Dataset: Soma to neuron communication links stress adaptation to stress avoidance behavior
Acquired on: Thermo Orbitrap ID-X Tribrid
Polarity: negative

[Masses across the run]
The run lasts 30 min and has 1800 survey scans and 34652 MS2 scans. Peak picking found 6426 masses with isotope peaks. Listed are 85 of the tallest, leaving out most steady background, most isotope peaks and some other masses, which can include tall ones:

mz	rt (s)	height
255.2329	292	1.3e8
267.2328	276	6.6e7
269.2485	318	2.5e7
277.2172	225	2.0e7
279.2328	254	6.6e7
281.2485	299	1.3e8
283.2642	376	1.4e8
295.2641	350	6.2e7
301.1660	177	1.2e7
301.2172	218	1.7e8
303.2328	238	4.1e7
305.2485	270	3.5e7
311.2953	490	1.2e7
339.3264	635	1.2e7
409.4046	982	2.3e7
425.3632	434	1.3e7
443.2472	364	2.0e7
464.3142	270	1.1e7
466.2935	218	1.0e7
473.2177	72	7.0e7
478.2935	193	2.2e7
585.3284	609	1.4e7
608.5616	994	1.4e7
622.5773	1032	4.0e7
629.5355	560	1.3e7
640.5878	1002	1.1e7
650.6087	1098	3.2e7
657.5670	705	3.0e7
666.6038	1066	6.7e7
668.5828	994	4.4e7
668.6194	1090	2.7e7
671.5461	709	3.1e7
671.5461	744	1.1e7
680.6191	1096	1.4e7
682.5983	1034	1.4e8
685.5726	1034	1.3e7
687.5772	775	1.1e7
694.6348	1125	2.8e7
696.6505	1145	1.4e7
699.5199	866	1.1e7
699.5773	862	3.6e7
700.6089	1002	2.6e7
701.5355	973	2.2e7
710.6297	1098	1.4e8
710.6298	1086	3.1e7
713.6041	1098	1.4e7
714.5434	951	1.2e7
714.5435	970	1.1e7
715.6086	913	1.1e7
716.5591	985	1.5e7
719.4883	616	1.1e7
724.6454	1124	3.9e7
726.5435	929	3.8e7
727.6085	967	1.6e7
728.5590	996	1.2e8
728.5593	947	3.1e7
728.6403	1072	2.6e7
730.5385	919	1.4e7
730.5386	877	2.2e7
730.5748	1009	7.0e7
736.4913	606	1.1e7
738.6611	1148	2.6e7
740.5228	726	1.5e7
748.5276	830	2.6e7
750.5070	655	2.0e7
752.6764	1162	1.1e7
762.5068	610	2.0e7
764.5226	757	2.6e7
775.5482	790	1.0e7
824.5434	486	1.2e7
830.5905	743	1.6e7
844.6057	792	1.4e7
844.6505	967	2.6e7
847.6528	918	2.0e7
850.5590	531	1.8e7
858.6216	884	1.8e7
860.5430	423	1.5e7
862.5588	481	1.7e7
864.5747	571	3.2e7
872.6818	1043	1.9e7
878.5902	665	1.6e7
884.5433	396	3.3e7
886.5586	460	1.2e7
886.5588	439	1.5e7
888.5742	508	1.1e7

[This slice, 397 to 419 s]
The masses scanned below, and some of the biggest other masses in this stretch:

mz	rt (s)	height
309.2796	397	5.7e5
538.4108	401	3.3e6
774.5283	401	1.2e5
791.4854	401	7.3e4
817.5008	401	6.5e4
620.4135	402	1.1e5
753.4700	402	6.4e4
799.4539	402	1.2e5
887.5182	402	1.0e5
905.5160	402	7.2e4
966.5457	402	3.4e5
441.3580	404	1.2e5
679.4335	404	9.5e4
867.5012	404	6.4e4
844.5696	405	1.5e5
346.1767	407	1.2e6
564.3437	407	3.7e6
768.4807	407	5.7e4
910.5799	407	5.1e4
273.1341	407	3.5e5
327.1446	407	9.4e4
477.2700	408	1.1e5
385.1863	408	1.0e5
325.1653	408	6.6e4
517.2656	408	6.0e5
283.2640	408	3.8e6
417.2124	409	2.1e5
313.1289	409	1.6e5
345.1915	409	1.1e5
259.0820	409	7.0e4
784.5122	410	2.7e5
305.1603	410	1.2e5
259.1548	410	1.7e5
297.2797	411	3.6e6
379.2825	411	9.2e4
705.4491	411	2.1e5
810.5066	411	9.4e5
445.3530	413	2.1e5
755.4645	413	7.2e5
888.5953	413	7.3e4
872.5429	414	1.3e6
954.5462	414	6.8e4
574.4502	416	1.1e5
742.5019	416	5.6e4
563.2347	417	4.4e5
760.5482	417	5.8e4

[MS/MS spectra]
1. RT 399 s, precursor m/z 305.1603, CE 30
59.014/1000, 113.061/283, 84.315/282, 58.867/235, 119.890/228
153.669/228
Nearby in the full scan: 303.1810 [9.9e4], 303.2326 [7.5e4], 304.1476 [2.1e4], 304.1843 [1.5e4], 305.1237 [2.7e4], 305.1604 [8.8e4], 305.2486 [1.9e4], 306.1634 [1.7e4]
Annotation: Tentative composition C14H25O7-. (p = 0.64).
Assigned peaks:
113.061: C6H9O2-
59.014: C2H3O2-

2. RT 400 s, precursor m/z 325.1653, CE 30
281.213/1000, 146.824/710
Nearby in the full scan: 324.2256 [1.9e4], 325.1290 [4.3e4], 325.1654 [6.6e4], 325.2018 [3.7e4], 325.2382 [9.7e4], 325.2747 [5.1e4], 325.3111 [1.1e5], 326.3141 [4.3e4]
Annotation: Tentative composition C17H25O6-. Another ion of the same compound would help confirm this. The spectrum may be mixed.

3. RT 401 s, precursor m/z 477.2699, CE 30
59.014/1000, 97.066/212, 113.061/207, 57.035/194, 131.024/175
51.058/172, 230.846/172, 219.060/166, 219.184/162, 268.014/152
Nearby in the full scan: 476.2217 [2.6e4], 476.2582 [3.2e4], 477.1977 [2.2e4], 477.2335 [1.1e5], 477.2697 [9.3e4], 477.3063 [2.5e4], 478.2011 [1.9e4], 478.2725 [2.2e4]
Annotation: Tentative composition C23H41O10-. A better scan would help confirm this. (p = 0.75) The spectrum may be mixed.
Assigned peaks:
113.061: C6H9O2-
97.066: C6H9O-
59.014: C2H3O2-
57.035: C3H5O-

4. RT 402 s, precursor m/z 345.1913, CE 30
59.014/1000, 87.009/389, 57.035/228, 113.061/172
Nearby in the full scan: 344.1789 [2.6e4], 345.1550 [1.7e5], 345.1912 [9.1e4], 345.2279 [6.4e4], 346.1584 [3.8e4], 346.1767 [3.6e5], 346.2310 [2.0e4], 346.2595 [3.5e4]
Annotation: Ion formula C17H29O7-; adduct and structure open. (p = 0.98).
Assigned peaks:
113.061: C6H9O2-
87.009: C3H3O3-
59.014: C2H3O2-
57.035: C3H5O-

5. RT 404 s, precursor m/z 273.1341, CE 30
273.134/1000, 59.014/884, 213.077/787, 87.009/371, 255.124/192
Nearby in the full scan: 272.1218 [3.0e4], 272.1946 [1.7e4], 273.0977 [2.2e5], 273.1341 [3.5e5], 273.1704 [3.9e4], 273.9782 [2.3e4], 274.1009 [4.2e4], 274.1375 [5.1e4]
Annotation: Ion formula C13H21O6-; adduct and structure open. (p = 0.99).
Assigned peaks:
273.134: C13H21O6- (precursor)
255.124: C13H19O5-
213.077: C10H13O5-
87.009: C3H3O3-
59.014: C2H3O2-

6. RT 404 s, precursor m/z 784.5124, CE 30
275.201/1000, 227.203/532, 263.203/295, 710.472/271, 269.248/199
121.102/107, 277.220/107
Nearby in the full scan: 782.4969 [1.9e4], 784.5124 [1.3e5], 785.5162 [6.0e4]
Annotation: phosphatidylcholine; PC 14:0_18:4; C40H72NO8P; [M+CH3COO]-.
Assigned peaks:
275.201: C18H27O2-
269.248: C17H33O2-
121.102: C9H13-

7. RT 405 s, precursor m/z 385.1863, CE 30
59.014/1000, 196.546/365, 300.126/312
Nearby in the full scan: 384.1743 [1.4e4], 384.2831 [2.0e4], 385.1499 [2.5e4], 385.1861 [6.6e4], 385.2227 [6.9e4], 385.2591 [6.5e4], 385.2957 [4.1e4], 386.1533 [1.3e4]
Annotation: Tentative composition C19H29O8-. A better scan would help confirm this. (p = 0.83) The spectrum may be mixed.
Assigned peaks:
59.014: C2H3O2-

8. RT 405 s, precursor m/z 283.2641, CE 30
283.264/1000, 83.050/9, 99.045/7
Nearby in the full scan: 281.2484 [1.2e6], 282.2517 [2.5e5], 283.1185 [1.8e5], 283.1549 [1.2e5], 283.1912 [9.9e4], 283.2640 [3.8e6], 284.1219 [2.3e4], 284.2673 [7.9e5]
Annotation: Likely formula C18H36O2 ([M-H]-, ion C18H35O2-). (p = 0.98).
Assigned peaks:
283.264: C18H35O2- (precursor)
99.045: C5H7O2-
83.050: C5H7O-

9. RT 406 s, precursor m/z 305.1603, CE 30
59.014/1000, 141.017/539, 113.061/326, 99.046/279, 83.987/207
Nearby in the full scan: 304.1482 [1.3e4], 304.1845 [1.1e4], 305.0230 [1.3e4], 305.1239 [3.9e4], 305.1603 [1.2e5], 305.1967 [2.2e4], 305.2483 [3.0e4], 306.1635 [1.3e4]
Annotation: Tentative composition C14H25O7-. (p = 0.54).
Assigned peaks:
113.061: C6H9O2-
99.046: C5H7O2-
59.014: C2H3O2-

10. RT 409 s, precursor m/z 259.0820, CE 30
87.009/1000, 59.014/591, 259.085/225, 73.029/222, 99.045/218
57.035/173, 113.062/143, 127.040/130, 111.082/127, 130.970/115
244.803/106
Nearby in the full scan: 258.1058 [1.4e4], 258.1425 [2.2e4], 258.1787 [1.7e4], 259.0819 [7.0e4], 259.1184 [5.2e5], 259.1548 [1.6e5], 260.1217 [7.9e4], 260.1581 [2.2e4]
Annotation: Ion formula C11H15O7-; adduct and structure open. (p = 0.99).
Assigned peaks:
259.085: C11H15O7- (precursor)
127.040: C6H7O3-
111.082: C7H11O-
99.045: C5H7O2-
87.009: C3H3O3-
73.029: C3H5O2-
59.014: C2H3O2-
57.035: C3H5O-

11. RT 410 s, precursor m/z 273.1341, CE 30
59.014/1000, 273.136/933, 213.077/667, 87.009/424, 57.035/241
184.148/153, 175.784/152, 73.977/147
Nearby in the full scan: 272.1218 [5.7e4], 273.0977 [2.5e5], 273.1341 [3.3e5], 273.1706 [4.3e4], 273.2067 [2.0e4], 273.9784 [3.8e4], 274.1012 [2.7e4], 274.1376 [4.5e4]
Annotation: Ion formula C13H21O6-; adduct and structure open. (p = 1.00).
Assigned peaks:
273.136: C13H21O6- (precursor)
213.077: C10H13O5-
87.009: C3H3O3-
59.014: C2H3O2-
57.035: C3H5O-

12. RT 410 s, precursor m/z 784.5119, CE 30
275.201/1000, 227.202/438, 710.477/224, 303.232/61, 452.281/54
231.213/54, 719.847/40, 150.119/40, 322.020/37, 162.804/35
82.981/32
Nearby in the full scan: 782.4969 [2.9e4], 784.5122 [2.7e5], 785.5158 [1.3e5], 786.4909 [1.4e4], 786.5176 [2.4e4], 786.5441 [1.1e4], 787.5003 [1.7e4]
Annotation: PC 14:0_18:4, C40H72NO8P, [M+CH3COO]-; phosphatidylcholine by its class-specific fragments. Chain lengths come from the fragments; sn-positions and double-bond positions are open.
Assigned peaks:
710.477: C39H69NO8P-
303.232: C20H31O2-
275.201: C18H27O2-
227.202: C14H27O2-

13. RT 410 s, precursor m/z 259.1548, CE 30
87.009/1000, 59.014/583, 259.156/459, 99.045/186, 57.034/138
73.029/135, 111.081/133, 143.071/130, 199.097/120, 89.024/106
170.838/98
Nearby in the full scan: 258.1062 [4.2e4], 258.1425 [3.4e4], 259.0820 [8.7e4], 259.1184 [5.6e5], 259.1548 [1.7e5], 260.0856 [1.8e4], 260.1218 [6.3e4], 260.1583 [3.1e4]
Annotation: Ion formula C13H23O5-; adduct and structure open. (p = 1.00).
Assigned peaks:
259.156: C13H23O5- (precursor)
199.097: C10H15O4-
143.071: C7H11O3-
111.081: C7H11O-
99.045: C5H7O2-
89.024: C3H5O3-
87.009: C3H3O3-
73.029: C3H5O2-
59.014: C2H3O2-
57.034: C3H5O-

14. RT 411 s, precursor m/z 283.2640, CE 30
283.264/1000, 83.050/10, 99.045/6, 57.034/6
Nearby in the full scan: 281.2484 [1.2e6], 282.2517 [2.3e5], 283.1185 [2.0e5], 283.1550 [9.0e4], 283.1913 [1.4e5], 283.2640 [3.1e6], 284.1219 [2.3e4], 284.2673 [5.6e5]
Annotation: Ion formula C18H35O2-; adduct and structure open. (p = 0.98).
Assigned peaks:
283.264: C18H35O2- (precursor)
99.045: C5H7O2-
83.050: C5H7O-
57.034: C3H5O-

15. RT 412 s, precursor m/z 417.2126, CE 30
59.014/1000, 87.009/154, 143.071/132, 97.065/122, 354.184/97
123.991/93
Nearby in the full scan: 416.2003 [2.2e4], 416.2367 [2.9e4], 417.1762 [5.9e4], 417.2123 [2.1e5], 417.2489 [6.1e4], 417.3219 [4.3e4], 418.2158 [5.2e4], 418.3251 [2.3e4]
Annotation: Ion formula C20H33O9-; adduct and structure open. (p = 0.97).
Assigned peaks:
143.071: C7H11O3-
97.065: C6H9O-
87.009: C3H3O3-
59.014: C2H3O2-

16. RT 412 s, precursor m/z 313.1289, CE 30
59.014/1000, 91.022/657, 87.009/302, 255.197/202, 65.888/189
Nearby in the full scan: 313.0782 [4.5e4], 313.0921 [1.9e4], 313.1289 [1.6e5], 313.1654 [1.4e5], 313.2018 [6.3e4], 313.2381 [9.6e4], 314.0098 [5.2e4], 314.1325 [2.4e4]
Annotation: Ion formula C15H21O7-; adduct and structure open. Another ion of the same compound would help confirm this. (p = 0.97).
Assigned peaks:
87.009: C3H3O3-
59.014: C2H3O2-

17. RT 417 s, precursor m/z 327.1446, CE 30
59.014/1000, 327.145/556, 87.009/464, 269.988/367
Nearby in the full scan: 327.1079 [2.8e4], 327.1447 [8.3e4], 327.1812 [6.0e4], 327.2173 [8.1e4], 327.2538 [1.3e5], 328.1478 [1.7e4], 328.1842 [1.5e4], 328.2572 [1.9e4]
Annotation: Tentative composition C16H23O7-. (p = 0.83) The spectrum may be mixed.
Assigned peaks:
327.145: C16H23O7- (precursor)
87.009: C3H3O3-
59.014: C2H3O2-

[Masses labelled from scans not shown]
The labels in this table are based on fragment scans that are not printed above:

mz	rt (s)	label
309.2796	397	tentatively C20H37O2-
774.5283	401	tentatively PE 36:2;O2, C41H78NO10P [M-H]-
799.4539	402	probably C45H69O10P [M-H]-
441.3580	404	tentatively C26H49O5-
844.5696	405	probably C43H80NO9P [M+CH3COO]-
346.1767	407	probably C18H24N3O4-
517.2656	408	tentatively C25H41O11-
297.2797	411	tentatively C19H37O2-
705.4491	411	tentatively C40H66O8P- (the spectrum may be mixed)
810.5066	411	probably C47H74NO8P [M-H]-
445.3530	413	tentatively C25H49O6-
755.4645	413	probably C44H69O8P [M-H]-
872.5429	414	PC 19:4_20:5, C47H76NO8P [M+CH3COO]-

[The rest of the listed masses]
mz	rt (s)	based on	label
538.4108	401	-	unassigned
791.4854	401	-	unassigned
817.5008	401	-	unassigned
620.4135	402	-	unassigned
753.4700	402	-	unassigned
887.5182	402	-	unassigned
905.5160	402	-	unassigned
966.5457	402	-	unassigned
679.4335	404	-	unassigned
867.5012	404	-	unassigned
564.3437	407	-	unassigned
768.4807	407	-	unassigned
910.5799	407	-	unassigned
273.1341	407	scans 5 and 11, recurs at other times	C13H21O6- (perhaps background, or a peak's tail)
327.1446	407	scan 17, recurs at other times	tentatively C16H23O7- (the spectrum may be mixed) (perhaps background, or a peak's tail)
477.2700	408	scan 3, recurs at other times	tentatively C23H41O10- (the spectrum may be mixed) (perhaps background, or a peak's tail)
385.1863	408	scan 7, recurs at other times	tentatively C19H29O8- (the spectrum may be mixed) (perhaps background, or a peak's tail)
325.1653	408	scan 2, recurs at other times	tentatively C17H25O6- (the spectrum may be mixed) (perhaps background, or a peak's tail)
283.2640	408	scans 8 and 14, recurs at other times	probably C18H36O2 [M-H]- (perhaps background, or a peak's tail)
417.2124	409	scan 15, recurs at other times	C20H33O9- (perhaps background, or a peak's tail)
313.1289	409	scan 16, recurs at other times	probably C15H21O7- (perhaps background, or a peak's tail)
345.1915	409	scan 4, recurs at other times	C17H29O7- (perhaps background, or a peak's tail)
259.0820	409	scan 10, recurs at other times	C11H15O7- (perhaps background, or a peak's tail)
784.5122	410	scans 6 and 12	PC 14:0_18:4, C40H72NO8P [M+CH3COO]-
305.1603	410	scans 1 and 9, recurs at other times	tentatively C14H25O7- (perhaps background, or a peak's tail)
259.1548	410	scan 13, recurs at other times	C13H23O5- (perhaps background, or a peak's tail)
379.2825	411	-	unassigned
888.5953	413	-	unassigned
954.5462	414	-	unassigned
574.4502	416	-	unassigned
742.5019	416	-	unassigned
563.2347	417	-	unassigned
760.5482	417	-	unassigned